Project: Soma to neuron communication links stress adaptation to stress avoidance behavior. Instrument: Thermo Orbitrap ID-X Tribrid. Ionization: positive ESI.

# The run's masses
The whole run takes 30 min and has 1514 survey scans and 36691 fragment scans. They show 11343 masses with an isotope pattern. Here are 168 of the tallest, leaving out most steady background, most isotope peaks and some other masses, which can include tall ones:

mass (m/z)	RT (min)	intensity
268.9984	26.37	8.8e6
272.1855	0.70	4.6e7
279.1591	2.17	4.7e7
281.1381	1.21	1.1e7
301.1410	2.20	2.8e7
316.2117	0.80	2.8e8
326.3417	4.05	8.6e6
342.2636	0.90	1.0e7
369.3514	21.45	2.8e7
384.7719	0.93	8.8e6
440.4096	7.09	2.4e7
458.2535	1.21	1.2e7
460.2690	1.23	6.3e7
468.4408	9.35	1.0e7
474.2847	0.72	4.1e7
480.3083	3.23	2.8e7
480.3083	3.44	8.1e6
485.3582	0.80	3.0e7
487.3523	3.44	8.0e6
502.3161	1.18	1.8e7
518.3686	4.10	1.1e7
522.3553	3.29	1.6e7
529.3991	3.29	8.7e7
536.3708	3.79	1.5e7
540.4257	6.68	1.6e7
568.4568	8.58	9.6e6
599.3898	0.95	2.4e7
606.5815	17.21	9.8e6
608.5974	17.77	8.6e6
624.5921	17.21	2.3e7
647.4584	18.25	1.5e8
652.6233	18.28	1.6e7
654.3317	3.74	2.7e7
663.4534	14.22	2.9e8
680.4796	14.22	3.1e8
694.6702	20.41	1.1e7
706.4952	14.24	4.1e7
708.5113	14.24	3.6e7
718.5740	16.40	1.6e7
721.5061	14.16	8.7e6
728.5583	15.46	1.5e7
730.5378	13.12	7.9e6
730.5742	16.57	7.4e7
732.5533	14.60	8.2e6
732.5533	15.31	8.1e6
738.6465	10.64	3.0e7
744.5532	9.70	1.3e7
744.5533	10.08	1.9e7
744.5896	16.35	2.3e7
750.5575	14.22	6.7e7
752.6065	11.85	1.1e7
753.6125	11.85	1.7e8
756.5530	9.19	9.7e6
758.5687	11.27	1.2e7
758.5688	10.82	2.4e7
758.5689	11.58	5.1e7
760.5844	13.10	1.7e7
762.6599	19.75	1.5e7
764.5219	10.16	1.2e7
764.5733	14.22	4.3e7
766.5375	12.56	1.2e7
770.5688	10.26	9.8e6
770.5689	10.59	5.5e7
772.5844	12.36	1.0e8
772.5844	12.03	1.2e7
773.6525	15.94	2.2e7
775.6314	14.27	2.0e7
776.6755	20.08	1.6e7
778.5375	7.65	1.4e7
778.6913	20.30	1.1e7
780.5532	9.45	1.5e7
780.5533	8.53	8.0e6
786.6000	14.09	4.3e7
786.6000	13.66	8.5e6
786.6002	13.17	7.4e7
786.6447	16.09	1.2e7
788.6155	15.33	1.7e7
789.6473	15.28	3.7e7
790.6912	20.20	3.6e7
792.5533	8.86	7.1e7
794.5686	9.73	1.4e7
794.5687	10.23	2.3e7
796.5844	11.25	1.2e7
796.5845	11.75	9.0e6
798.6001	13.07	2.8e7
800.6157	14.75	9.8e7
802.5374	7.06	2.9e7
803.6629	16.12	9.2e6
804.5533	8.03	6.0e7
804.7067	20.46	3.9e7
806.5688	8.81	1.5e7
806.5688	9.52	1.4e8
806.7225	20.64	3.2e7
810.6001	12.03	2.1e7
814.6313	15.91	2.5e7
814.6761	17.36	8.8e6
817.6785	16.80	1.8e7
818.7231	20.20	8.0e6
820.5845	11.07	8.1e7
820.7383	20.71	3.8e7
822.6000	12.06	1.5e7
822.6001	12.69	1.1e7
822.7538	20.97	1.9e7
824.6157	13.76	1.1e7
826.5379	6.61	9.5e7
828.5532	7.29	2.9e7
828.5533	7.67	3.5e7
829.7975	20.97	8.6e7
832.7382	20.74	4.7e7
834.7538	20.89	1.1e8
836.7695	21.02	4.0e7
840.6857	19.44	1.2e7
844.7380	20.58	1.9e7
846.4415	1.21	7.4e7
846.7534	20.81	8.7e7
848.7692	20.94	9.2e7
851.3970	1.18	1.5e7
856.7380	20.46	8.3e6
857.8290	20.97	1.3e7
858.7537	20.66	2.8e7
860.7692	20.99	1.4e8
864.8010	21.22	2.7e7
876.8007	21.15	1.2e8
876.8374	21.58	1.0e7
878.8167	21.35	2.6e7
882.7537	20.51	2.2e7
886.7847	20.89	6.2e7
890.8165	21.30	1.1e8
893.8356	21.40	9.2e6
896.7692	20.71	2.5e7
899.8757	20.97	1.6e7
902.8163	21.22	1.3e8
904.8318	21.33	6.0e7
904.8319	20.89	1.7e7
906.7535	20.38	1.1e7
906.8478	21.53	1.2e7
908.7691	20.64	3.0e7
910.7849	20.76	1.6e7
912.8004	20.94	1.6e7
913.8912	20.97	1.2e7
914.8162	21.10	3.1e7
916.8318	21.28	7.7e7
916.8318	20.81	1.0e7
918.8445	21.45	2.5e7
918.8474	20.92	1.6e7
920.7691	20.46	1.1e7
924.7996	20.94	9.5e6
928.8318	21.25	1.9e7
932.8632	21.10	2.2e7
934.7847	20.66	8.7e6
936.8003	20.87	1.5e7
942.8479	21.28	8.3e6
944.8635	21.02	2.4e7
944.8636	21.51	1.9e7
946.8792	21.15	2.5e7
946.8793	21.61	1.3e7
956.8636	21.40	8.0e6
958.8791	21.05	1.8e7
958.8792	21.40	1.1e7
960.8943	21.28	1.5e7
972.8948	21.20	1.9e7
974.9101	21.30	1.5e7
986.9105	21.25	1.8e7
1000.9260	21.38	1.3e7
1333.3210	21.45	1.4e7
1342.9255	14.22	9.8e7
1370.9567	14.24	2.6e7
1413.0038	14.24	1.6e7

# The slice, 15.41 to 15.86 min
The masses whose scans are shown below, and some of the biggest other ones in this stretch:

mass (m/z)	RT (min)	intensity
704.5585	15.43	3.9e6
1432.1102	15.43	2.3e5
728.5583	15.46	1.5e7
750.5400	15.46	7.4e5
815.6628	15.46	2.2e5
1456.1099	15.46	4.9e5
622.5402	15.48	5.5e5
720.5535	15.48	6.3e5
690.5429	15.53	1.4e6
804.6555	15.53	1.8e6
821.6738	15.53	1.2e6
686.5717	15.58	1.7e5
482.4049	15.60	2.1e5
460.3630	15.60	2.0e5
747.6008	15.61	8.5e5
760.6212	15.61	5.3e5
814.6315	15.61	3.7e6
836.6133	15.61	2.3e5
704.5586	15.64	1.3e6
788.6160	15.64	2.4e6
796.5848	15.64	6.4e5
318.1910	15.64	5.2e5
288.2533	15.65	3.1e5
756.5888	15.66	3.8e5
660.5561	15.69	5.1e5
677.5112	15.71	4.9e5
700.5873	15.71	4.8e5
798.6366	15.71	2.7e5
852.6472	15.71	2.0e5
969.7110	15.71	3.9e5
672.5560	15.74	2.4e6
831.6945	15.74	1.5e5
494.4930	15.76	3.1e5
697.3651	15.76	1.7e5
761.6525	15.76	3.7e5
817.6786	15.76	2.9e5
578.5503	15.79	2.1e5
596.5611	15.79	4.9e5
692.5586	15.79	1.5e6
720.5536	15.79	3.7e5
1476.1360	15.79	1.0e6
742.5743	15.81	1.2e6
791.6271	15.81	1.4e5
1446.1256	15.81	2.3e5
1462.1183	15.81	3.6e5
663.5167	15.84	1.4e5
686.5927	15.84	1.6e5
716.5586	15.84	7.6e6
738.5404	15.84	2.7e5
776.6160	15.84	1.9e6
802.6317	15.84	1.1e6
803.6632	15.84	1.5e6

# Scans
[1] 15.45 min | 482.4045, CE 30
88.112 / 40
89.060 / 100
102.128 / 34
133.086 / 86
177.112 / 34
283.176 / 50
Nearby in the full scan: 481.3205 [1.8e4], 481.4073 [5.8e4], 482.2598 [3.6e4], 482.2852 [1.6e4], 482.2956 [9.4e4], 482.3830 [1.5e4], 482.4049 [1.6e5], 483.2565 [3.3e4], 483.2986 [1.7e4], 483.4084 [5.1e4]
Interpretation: Composition C25H56NO7+; not identified further. Likely class: Organooxygen compounds.

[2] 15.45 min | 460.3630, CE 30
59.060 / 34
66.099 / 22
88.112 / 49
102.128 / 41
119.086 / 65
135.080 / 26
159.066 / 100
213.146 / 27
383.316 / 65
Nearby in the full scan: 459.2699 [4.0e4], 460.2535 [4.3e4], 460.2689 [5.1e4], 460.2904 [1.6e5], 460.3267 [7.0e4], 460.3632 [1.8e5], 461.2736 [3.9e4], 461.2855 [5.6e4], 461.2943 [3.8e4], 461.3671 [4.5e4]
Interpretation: Fragment formulas: 159.066 C7H11O4+, 119.086 C9H11+. Composition C25H50NO6+; not identified further.

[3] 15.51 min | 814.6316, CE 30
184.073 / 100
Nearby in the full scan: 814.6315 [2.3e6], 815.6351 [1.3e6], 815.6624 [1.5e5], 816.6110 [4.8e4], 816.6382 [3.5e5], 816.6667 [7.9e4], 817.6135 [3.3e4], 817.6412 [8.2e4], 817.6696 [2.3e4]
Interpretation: C46H89NO8P+; most likely C46H88NO8P as [M+H]+. No structure assigned. Likely class: Glycerophospholipids.

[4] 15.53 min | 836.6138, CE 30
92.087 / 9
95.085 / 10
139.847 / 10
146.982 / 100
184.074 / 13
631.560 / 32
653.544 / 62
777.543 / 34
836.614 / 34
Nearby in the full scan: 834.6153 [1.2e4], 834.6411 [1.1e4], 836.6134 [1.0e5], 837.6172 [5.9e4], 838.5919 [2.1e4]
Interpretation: Composition C46H88NNaO8P+; not identified further. This ion alone may not settle the call.

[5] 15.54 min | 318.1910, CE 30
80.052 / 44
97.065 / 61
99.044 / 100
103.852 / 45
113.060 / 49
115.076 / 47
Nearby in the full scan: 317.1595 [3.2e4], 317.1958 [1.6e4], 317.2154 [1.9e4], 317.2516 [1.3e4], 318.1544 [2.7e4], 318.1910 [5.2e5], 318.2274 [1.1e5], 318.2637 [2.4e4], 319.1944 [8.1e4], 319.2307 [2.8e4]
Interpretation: Peaks explained: 99.044 C5H7O2+, 97.065 C6H9O+. C15H28NO6+; most likely C15H24O6 as [M+NH4]+. No structure assigned.

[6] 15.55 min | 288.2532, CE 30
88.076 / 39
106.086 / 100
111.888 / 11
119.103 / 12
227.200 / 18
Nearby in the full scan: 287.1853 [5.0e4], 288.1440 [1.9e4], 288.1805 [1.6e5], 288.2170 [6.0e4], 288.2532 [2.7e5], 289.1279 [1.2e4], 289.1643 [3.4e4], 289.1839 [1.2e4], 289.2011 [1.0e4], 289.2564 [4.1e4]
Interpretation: Assigned ions: 227.200 C14H27O2+, 106.086 C4H12NO2+, 88.076 C4H10NO+. [M+H]+ of C16H33NO3: Lauryl diethanolamide, CCCCCCCCCCCC(=O)N(CCO)CCO, or an isomer much like it. Likely class: Fatty Acyls.
Ranked candidates for C16H33NO3 [M+H]+:
Lauryl diethanolamide, CCCCCCCCCCCC(=O)N(CCO)CCO: 0.16
other: 0.84

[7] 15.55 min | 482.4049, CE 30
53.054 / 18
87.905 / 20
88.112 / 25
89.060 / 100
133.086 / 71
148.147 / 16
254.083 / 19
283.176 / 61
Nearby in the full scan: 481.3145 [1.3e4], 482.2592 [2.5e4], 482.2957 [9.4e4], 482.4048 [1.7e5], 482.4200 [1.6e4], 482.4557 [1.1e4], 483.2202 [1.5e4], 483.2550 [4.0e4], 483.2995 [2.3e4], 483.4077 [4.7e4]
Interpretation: Composition C25H56NO7+; not identified further. Likely class: Organooxygen compounds.

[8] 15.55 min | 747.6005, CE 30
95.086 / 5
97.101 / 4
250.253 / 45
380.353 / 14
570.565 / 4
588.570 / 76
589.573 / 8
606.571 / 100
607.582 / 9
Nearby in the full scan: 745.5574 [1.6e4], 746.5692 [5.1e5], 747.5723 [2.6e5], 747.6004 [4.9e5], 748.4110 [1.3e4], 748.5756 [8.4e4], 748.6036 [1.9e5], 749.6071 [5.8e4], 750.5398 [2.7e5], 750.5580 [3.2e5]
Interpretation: Peaks explained: 588.570 C39H74NO2+, 250.253 C17H32N+. C41H84N2O7P+; most likely C41H83N2O7P as [M+H]+. No structure assigned. Likely class: Organic phosphoric acids and derivatives.

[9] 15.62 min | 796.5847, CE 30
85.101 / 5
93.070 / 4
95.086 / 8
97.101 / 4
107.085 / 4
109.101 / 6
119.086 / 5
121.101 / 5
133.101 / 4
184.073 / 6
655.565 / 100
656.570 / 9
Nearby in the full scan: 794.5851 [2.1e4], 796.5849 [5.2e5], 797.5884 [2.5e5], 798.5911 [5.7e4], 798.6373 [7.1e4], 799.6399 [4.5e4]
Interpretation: Assigned ions: 655.565 C43H75O4+, 184.073 C5H15NO4P+, 119.086 C9H11+, 109.101 C8H13+, 95.086 C7H11+, 85.101 C6H13+. Composition C45H83NO8P+; not identified further.

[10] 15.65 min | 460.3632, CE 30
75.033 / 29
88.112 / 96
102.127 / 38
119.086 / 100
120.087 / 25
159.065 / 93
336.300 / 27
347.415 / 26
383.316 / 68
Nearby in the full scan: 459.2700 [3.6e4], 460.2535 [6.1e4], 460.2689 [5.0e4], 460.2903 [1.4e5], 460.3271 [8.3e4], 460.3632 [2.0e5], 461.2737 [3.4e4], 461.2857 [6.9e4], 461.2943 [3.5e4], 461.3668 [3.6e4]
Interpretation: Fragments: 159.065 C7H11O4+, 119.086 C9H11+. Composition C25H50NO6+; not identified further.

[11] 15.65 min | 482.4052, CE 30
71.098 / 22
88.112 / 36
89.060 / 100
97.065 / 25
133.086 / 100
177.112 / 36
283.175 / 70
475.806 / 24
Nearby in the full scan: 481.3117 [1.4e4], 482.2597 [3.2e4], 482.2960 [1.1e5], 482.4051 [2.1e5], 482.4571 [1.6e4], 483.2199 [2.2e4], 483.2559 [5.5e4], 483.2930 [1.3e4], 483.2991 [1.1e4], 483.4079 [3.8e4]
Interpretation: Peaks explained: 283.175 C12H27O7+, 97.065 C6H9O+. Composition C25H56NO7+; not identified further. Likely class: Organooxygen compounds.

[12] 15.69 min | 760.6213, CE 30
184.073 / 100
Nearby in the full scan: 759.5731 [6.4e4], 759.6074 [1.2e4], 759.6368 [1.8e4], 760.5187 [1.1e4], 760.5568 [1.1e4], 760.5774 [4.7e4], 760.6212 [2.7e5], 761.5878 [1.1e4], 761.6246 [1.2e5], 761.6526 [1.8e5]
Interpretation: ether phosphatidylcholine; PC O-35:1; C43H86NO7P; [M+H]+. Sum composition; the individual chains are not resolved.

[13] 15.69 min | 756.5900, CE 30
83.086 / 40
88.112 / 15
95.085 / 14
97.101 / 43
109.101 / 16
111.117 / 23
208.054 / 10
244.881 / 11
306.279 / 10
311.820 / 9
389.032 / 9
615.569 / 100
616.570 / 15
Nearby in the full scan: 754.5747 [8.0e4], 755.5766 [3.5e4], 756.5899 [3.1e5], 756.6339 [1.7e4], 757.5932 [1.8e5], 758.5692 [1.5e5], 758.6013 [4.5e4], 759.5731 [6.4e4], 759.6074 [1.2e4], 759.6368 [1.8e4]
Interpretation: Fragment formulas: 615.569 C41H75O3+, 111.117 C8H15+, 109.101 C8H13+, 97.101 C7H13+, 88.112 C5H14N+, 83.086 C6H11+. C43H83NO7P+; most likely C43H82NO7P as [M+H]+. No structure assigned. Likely class: Glycerophospholipids.

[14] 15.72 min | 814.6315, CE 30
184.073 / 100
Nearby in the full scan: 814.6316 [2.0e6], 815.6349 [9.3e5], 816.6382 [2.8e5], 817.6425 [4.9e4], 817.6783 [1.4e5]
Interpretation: C46H89NO8P+; most likely C46H88NO8P as [M+H]+. No structure assigned. Likely class: Glycerophospholipids.

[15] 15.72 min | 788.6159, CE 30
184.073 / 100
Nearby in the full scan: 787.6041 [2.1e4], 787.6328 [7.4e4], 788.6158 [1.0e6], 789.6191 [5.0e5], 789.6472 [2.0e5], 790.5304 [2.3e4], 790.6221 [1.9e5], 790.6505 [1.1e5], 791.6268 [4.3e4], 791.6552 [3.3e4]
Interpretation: C44H87NO8P+; most likely C44H86NO8P as [M+H]+. No structure assigned. Likely class: Glycerophospholipids.

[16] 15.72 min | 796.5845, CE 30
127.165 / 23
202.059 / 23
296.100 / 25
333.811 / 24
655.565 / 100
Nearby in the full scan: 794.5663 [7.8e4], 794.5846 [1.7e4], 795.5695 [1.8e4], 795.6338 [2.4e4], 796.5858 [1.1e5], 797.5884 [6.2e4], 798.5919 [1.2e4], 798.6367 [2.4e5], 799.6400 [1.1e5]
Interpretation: Level 3: PE 40:4 | C45H82NO8P | [M+H]+.

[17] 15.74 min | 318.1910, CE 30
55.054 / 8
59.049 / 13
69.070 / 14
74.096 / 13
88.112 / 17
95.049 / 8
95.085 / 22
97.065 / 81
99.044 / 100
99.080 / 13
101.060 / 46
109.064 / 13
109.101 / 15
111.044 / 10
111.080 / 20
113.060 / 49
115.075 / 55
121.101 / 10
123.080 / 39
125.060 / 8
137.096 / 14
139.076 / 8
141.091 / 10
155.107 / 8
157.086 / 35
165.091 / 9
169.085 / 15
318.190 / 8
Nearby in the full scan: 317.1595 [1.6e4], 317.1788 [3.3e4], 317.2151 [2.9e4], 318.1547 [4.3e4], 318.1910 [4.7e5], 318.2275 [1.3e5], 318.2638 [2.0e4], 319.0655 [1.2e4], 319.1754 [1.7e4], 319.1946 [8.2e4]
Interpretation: Assigned product ions: 115.075 C6H11O2+, 99.044 C5H7O2+, 97.065 C6H9O+. Composition C15H28NO6+; not identified further.

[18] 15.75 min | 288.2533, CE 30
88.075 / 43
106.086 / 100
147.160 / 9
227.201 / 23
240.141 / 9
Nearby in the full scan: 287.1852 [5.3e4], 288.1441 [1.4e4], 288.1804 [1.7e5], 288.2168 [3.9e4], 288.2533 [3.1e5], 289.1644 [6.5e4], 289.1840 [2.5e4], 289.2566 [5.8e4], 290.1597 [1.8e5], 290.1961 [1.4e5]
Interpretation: Assigned product ions: 106.086 C4H12NO2+, 88.075 C4H10NO+. [M+H]+ of C16H33NO3: Lauryl diethanolamide, CCCCCCCCCCCC(=O)N(CCO)CCO, or an isomer much like it. Likely class: Fatty Acyls.
Ranked candidates for C16H33NO3 [M+H]+:
Lauryl diethanolamide, CCCCCCCCCCCC(=O)N(CCO)CCO: 0.16
other: 0.84

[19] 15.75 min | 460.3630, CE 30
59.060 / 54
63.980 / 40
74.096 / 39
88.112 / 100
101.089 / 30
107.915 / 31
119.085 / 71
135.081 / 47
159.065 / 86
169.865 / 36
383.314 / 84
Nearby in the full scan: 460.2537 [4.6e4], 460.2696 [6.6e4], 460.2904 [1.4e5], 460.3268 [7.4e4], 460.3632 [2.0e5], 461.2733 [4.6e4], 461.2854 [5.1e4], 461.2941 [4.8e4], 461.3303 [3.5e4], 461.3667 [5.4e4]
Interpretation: Fragment formulas: 383.314 C23H43O4+, 159.065 C7H11O4+, 119.085 C9H11+. Composition C25H50NO6+; not identified further. Likely class: Glycerolipids.

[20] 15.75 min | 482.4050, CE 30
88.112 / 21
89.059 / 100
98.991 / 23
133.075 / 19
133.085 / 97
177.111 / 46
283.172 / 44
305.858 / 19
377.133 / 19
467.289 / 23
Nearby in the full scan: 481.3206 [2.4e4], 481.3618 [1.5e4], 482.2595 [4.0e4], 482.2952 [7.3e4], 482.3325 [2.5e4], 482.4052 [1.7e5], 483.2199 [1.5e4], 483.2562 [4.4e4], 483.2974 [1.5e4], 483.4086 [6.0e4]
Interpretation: Composition C25H56NO7+; not identified further. Likely class: Organooxygen compounds.

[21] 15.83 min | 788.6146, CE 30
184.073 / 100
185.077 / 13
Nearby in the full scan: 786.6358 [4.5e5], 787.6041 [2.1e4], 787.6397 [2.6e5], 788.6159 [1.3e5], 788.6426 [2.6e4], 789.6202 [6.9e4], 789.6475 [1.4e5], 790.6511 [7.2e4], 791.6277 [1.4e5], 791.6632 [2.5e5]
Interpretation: Fragments are those of a phosphatidylcholine. Mass fits PC 36:1, C44H86NO8P, as [M+H]+. Only the total of carbons and double bonds is known.

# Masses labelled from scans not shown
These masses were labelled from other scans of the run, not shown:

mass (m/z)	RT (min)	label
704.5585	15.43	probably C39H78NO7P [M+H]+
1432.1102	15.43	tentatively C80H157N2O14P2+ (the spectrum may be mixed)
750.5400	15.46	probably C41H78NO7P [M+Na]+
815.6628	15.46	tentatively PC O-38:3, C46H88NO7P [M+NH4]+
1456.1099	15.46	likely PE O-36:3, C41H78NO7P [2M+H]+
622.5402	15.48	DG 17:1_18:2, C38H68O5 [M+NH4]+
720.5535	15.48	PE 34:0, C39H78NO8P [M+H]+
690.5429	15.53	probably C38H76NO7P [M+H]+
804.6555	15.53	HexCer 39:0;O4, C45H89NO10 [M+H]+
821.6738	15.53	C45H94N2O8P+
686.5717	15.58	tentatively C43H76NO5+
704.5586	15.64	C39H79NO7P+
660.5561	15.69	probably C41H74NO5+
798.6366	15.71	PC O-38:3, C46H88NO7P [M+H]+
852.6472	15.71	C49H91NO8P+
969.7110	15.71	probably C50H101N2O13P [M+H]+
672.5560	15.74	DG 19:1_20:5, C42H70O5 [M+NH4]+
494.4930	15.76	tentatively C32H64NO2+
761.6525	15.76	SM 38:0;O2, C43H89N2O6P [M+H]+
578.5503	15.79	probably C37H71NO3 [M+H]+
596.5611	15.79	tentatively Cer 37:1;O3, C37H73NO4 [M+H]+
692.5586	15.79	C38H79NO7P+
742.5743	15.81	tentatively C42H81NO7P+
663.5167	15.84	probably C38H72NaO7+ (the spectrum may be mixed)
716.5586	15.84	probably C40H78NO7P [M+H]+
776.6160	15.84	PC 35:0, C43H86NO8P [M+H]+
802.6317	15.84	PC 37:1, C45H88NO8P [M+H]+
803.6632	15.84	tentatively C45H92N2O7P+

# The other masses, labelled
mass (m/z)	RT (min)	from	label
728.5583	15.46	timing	probably [M+H]+ of the molecule that gives 750.5400 (C41H78NO7P)
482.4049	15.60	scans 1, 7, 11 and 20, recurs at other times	C25H56NO7+ (perhaps background, or a peak's tail)
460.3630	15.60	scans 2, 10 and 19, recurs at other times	C25H50NO6+ (perhaps background, or a peak's tail)
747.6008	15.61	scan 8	probably C41H83N2O7P [M+H]+
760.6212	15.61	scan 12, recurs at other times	PC O-35:1, C43H86NO7P [M+H]+ (perhaps background, or a peak's tail)
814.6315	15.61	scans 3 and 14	probably C46H88NO8P [M+H]+
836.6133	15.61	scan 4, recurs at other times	probably C46H88NNaO8P+ (perhaps background, or a peak's tail)
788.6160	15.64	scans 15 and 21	PC 36:1, C44H86NO8P [M+H]+
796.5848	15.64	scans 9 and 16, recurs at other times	PE 40:4, C45H82NO8P [M+H]+ (perhaps background, or a peak's tail)
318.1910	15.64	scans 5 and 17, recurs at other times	probably C15H24O6 [M+NH4]+ (perhaps background, or a peak's tail)
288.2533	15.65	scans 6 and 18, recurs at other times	Lauryl diethanolamide or an isomer, C16H33NO3 [M+H]+, usually a lab contaminant (perhaps background, or a peak's tail)
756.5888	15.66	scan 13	probably C43H82NO7P [M+H]+
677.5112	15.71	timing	probably [M+Na]+ of the molecule that gives 672.5560 (DG 19:1_20:5)
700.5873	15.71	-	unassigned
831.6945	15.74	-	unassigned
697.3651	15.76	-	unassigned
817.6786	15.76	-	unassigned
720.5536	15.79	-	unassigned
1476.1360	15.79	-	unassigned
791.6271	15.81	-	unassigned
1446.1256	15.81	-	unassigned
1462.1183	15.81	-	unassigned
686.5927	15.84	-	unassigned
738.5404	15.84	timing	probably [M+Na]+ of the molecule that gives 716.5586 (C40H78NO7P)

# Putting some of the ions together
- At 15.46 min, 2 masses probably come from one molecule, C41H78NO7P: 750.5400 [M+Na]+ and 728.5583 [M+H]+.
- At 15.74 min, 2 masses probably come from one molecule, DG 19:1_20:5 (C42H70O5): 672.5560 [M+NH4]+ and 677.5112 [M+Na]+.
- At 15.84 min, 2 masses probably come from one molecule, C40H78NO7P: 716.5586 [M+H]+ and 738.5404 [M+Na]+.